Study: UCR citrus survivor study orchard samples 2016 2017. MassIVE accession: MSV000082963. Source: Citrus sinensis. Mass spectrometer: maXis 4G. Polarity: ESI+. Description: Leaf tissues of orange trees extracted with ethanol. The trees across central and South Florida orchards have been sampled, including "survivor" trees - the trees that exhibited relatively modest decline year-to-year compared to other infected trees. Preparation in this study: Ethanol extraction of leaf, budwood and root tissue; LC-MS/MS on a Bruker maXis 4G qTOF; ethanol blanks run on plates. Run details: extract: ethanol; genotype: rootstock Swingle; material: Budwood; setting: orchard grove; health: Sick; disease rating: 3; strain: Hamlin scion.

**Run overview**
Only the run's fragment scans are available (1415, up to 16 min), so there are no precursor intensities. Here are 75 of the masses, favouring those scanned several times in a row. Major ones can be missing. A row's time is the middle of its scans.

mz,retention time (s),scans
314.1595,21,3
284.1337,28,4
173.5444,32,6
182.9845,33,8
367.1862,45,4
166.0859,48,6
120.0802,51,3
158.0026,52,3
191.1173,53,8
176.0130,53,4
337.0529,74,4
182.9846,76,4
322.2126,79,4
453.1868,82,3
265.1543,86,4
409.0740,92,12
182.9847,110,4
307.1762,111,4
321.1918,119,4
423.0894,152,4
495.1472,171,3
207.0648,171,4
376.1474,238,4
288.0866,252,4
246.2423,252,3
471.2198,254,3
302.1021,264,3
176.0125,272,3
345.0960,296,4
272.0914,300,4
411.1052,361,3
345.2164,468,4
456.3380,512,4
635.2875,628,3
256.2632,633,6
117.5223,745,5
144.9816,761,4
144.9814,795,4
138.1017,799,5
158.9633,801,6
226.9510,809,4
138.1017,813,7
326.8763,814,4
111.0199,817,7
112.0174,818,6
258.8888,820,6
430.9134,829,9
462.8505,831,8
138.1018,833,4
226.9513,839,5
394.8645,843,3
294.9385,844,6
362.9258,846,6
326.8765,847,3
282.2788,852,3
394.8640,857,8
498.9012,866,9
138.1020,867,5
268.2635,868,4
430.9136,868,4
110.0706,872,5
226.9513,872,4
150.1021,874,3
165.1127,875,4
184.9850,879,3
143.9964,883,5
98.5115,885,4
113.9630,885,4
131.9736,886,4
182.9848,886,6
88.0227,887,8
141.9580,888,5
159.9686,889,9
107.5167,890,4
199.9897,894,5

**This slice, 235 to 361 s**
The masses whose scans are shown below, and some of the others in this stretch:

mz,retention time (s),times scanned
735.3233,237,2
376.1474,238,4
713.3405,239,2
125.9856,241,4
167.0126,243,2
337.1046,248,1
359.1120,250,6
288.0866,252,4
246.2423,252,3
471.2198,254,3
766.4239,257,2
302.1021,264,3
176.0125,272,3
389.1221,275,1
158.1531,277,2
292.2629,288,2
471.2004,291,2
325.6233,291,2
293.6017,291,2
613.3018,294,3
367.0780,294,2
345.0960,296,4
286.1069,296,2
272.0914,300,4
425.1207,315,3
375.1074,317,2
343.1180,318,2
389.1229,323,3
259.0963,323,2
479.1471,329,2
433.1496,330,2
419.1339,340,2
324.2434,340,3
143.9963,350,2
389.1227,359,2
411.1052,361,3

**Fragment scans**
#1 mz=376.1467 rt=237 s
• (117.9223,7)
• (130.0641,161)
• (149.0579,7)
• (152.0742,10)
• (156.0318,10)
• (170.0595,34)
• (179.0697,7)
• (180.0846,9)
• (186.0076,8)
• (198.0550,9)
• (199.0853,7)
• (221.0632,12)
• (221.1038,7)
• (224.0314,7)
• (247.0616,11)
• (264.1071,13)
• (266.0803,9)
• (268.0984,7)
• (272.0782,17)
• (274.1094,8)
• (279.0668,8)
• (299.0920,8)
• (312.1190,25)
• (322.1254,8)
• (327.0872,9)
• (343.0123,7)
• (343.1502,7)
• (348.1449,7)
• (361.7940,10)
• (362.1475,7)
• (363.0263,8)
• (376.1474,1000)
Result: Best ion formula, uncertain: C18H22N3O6+. This scan alone may not settle the call.
Assigned peaks: 376.1474: C18H22N3O6+ precursor; 322.1254: C16H20NO6+; 312.1190: C13H18N3O6+; 299.0920: C17H15O5+; 279.0668: C17H11O4+; 274.1094: C15H16NO4+; 268.0984: C16H14NO3+; 266.0803: C16H12NO3+; 247.0616: C13H11O5+; 199.0853: C12H11N2O+; 198.0550: C12H8NO2+; 179.0697: C10H11O3+; 170.0595: C11H8NO+; 130.0641: C9H8N+

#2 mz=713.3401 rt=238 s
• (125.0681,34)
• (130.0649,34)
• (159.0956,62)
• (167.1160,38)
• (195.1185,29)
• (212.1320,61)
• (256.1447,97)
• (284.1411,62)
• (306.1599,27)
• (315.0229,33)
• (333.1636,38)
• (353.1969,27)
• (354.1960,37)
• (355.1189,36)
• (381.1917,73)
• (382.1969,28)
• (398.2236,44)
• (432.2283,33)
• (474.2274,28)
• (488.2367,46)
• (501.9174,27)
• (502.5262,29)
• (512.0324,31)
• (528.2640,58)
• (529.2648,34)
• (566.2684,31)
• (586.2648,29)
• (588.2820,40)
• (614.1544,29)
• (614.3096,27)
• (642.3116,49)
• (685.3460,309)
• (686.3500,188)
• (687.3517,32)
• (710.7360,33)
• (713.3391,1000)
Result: Likely formula C37H44N8O7 ([M+H]+, ion C37H45N8O7+). Likely class: Carboxylic acids and derivatives. This scan alone may not settle the call.
Candidates for C37H44N8O7 [M+H]+, with the chance of each: CC1NC(=O)CNC(=O)CNC(=O)C(Cc2ccccc2)NC(=O)C(Cc2c[nH]c3ccccc23)NC(=O)C2CCCN2C(=O)C2CCCN2C1=O (in silico): 19%; not listed: 81%
Assigned peaks: 713.3391: C37H45N8O7+ precursor; 685.3460: C36H45N8O6+; 614.3096: C33H40N7O5+; 588.2820: C32H38N5O6+; 586.2648: C32H36N5O6+; 398.2236: C26H28N3O+; 306.1599: C19H20N3O+; 256.1447: C15H18N3O+; 130.0649: C9H8N+

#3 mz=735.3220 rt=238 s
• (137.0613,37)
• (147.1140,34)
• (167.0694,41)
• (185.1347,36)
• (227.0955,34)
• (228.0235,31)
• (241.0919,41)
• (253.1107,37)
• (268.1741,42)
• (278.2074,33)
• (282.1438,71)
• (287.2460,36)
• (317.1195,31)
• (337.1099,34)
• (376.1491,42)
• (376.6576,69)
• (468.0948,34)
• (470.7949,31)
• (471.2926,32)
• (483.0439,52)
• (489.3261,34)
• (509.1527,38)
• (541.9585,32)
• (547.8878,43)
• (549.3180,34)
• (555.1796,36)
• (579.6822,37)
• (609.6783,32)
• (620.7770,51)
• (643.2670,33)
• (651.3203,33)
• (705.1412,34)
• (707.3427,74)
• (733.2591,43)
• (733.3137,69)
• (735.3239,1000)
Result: Appears at about the same time as scan 2, and the two masses fit one molecule, C37H44N8O7, as [M+H]+ there and [M+Na]+ here. The ion is then C37H44N8NaO7+.
Assigned peaks: 735.3239: C37H44N8NaO7+ precursor; 167.0694: C9H11O3+

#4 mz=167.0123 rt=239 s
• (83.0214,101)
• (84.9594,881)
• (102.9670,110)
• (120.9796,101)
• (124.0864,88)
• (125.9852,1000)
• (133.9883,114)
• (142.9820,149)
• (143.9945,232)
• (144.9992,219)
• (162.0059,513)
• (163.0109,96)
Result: Reads as inorganic or metal-containing ion.

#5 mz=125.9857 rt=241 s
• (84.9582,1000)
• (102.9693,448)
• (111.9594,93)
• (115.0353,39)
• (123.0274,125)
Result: Likely calcium adduct ion: CaC3H4NO2+. This scan alone may not settle the call.

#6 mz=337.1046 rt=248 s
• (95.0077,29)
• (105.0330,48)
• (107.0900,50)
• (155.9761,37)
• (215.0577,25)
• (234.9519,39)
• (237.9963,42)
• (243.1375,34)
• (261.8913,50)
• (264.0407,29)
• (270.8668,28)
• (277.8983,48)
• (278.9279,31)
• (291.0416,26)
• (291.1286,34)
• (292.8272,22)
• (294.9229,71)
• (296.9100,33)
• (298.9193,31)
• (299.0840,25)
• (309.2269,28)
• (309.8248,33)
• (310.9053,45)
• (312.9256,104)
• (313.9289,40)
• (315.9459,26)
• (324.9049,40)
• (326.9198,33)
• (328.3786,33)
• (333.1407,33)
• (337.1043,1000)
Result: Best ion formula, uncertain: C18H18NaO5+. Another ion of the same compound would help confirm this.

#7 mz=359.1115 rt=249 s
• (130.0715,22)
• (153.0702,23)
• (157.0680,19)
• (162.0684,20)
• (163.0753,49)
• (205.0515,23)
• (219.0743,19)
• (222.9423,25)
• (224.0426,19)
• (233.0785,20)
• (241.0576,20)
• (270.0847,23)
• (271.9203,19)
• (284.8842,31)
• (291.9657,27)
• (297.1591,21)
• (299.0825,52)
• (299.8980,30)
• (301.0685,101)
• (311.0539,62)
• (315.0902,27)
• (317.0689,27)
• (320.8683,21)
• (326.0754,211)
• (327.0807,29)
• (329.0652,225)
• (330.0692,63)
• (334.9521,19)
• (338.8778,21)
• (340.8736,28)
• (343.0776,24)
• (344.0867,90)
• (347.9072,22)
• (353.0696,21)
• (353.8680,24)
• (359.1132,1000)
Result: Likely formula C19H18O7 ([M+H]+, ion C19H19O7+).
Assigned peaks: 359.1132: C19H19O7+ precursor; 329.0652: C17H13O7+; 311.0539: C17H11O6+; 301.0685: C16H13O6+; 233.0785: C13H13O4+; 163.0753: C10H11O2+; 153.0702: C12H9+

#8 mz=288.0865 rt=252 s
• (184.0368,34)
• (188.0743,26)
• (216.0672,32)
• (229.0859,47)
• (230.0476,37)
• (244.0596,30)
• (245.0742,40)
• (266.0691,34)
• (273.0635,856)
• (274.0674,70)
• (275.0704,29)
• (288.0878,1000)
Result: Likely formula C15H13NO5 ([M+H]+, ion C15H14NO5+).
Assigned peaks: 288.0878: C15H14NO5+ precursor; 229.0859: C14H13O3+

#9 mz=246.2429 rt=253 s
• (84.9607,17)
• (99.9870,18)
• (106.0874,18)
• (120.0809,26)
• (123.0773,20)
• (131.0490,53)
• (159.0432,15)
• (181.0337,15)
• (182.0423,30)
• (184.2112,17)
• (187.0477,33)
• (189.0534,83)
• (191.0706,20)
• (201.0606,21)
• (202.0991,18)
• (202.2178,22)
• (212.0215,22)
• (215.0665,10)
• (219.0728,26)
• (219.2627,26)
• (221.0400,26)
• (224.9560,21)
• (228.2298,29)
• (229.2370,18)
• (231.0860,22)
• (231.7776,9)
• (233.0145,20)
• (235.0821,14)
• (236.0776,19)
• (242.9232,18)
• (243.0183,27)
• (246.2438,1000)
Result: Best ion formula, uncertain: C14H32NO2+.

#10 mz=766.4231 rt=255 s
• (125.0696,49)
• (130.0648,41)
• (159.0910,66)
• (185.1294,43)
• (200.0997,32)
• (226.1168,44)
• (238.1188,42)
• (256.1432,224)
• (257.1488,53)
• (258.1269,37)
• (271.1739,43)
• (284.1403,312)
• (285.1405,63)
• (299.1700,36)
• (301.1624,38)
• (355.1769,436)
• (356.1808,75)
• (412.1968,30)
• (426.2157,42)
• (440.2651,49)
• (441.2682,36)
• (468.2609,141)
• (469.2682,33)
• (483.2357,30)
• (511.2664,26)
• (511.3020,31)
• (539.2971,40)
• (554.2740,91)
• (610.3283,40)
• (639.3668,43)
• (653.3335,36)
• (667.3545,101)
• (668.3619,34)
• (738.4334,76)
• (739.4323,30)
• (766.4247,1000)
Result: Likely formula C38H55N9O8 ([M+H]+, ion C38H56N9O8+). Likely class: Carboxylic acids and derivatives.
Assigned peaks: 766.4247: C38H56N9O8+ precursor; 738.4334: C37H56N9O7+; 667.3545: C33H47N8O7+; 653.3335: C33H45N6O8+; 256.1432: C15H18N3O+; 238.1188: C11H16N3O3+; 185.1294: C9H17N2O2+; 159.0910: C10H11N2+; 130.0648: C9H8N+

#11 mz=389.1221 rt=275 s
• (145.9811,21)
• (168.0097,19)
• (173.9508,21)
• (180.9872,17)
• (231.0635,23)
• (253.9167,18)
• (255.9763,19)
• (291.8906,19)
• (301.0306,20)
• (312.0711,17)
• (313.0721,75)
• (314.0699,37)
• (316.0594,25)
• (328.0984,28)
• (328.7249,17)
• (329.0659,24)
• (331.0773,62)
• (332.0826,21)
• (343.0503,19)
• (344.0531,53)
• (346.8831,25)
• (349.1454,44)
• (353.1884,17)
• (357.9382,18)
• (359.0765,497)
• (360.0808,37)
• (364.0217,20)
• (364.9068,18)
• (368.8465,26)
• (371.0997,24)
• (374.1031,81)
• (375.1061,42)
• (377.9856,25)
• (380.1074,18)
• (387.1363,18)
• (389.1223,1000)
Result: Likely formula C20H20O8 ([M+H]+, ion C20H21O8+). Likely class: Flavonoids.
Assigned peaks: 389.1223: C20H21O8+ precursor; 375.1061: C19H19O8+; 359.0765: C18H15O8+; 329.0659: C17H13O7+; 313.0721: C17H13O6+; 231.0635: C13H11O4+

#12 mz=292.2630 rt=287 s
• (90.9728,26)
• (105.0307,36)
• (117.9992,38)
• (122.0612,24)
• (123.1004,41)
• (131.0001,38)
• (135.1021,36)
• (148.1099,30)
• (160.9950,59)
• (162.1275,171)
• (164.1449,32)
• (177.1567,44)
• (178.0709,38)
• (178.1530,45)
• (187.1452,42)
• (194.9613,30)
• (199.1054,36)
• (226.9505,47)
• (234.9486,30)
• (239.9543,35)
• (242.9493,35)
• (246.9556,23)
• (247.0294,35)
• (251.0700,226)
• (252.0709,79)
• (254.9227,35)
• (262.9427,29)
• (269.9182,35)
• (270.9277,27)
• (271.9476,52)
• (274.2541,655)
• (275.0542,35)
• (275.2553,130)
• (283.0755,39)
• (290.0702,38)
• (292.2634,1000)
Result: Ion formula C19H34NO+; adduct and structure open.
Assigned peaks: 292.2634: C19H34NO+ precursor; 274.2541: C19H32N+; 162.1275: C11H16N+

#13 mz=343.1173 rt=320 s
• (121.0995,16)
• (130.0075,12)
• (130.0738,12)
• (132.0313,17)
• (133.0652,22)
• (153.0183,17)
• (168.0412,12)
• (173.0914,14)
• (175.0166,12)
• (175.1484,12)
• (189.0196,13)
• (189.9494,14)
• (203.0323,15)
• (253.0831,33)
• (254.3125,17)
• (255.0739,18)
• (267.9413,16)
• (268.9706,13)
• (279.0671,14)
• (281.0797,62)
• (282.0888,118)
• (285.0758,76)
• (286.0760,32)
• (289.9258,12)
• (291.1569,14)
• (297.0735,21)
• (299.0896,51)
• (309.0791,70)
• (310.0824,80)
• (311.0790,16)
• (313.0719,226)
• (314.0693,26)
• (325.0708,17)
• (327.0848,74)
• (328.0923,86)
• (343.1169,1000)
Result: Formula C19H18O6, ion [M+H]+. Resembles Scutellarein tetramethyl ether (COc1ccc(-c2cc(=O)c3c(OC)c(OC)c(OC)cc3o2)cc1) but not peak for peak; possibly an isomer. The isomer zapotin (COc1cccc(OC)c1-c1cc(=O)c2c(OC)c(OC)ccc2o1) fits about as well. Belongs to Phenylpropanoids and polyketides > Flavonoids.
Assigned peaks: 343.1169: C19H19O6+ precursor; 327.0848: C18H15O6+; 313.0719: C17H13O6+; 299.0896: C17H15O5+; 297.0735: C17H13O5+; 285.0758: C16H13O5+; 281.0797: C17H13O4+; 153.0183: C7H5O4+; 133.0652: C9H9O+

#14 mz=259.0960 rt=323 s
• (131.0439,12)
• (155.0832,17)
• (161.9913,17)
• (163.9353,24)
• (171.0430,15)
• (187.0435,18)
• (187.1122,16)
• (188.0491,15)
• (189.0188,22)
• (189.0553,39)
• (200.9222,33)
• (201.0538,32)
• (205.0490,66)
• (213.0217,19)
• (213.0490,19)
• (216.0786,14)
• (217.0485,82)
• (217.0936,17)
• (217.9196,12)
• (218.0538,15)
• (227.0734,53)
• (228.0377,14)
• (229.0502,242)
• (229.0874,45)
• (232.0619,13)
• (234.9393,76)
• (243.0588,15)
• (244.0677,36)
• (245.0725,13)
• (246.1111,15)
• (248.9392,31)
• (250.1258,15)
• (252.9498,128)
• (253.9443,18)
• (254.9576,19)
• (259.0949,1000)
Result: Ion formula C15H15O4+; adduct and structure open. Likely class: Coumarins and derivatives.
Candidates for C15H14O4 [M+H]+, with the chance of each: 5-Methoxyseselin, COc1cc2c(c3oc(=O)ccc13)C=CC(C)(C)O2: 19%; Xanthoxyletin, COc1c2c(cc3oc(=O)ccc13)OC(C)(C)C=C2: 6%; Alloxanthoxyletin, COc1cc2oc(=O)ccc2c2c1C=CC(C)(C)O2: 6%; not listed: 69%
Assigned peaks: 259.0949: C15H15O4+ precursor; 229.0874: C14H13O3+; 229.0502: C13H9O4+; 217.0485: C12H9O4+; 205.0490: C11H9O4+; 201.0538: C12H9O3+; 189.0553: C11H9O3+; 187.1122: C13H15O+; 171.0430: C11H7O2+

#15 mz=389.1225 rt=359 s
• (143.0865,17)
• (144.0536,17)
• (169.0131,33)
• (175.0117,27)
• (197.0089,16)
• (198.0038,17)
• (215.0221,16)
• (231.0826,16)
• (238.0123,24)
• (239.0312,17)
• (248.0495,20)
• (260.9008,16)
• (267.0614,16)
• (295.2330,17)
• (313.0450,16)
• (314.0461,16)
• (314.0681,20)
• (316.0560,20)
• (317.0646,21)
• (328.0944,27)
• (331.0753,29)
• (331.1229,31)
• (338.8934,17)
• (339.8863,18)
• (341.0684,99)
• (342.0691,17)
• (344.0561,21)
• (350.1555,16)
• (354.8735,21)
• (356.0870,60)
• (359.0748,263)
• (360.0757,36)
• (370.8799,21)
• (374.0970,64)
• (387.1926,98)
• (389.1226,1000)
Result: Likely formula C20H20O8 ([M+H]+, ion C20H21O8+). Likely class: Flavonoids.
Candidates for C20H20O8 [M+H]+, with the chance of each: 5-Demethylnobiletin, COc1ccc(-c2cc(=O)c3c(O)c(OC)c(OC)c(OC)c3o2)cc1OC: 9%; UNII-8YB4C23QVN, COc1ccc(-c2cc(=O)c3c(OC)c(OC)c(O)c(OC)c3o2)cc1OC: 5%; 4'-hydroxy-3',5,6,7,8-pentamethoxyflavone, COc1cc(-c2cc(=O)c3c(OC)c(OC)c(OC)c(OC)c3o2)ccc1O: 3%; not listed: 83%
Assigned peaks: 389.1226: C20H21O8+ precursor; 359.0748: C18H15O8+; 317.0646: C16H13O7+; 197.0089: C8H5O6+; 169.0131: C7H5O5+; 143.0865: C11H11+

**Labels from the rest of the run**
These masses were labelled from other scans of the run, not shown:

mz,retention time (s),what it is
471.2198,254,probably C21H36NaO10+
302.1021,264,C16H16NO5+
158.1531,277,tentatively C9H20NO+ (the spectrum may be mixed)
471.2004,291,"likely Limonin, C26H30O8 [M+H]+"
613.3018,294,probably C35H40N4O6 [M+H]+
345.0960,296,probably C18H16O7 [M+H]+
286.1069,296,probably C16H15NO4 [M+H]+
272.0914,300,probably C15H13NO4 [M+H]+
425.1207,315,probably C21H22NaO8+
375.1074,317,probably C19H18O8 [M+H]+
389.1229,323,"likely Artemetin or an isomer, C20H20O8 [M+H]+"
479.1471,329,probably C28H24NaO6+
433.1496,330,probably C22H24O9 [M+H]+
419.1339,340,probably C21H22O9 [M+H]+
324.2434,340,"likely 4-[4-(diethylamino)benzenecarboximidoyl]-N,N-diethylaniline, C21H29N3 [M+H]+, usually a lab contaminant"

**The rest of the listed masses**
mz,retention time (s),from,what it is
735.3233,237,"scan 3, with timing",probably [M+Na]+ of the molecule that gives 713.3405 (C37H44N8O7)
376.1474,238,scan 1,tentatively C18H22N3O6+
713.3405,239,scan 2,probably C37H44N8O7 [M+H]+
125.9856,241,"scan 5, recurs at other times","probably a calcium adduct ion (perhaps background, or a peak's tail)"
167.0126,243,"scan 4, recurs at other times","probably an inorganic or metal-containing ion (perhaps background, or a peak's tail)"
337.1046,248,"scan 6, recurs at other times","tentatively C18H18NaO5+ (perhaps background, or a peak's tail)"
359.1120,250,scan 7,probably C19H18O7 [M+H]+
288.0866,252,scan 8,probably C15H13NO5 [M+H]+
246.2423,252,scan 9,tentatively C14H32NO2+
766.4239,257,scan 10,probably C38H55N9O8 [M+H]+
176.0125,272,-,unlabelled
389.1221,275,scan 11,probably C20H20O8 [M+H]+
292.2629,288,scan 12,C19H34NO+
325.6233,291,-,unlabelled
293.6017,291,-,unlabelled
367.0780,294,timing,probably [M+Na]+ of the molecule that gives 345.0960 (C18H16O7)
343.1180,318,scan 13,"tentatively Scutellarein tetramethyl ether or an isomer, C19H18O6 [M+H]+"
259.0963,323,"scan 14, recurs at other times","C15H15O4+ (perhaps background, or a peak's tail)"
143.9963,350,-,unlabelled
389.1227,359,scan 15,probably C20H20O8 [M+H]+
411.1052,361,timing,probably [M+Na]+ of the molecule that gives 389.1227 (C20H20O8)

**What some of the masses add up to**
- At 239 s, 2 masses probably come from one molecule, C37H44N8O7: 713.3405 [M+H]+ and 735.3233 [M+Na]+.
- At 296 s, 2 masses probably come from one molecule, C18H16O7: 345.0960 [M+H]+ and 367.0780 [M+Na]+.
- At 359 s, 2 masses probably come from one molecule, C20H20O8: 389.1227 [M+H]+ and 411.1052 [M+Na]+.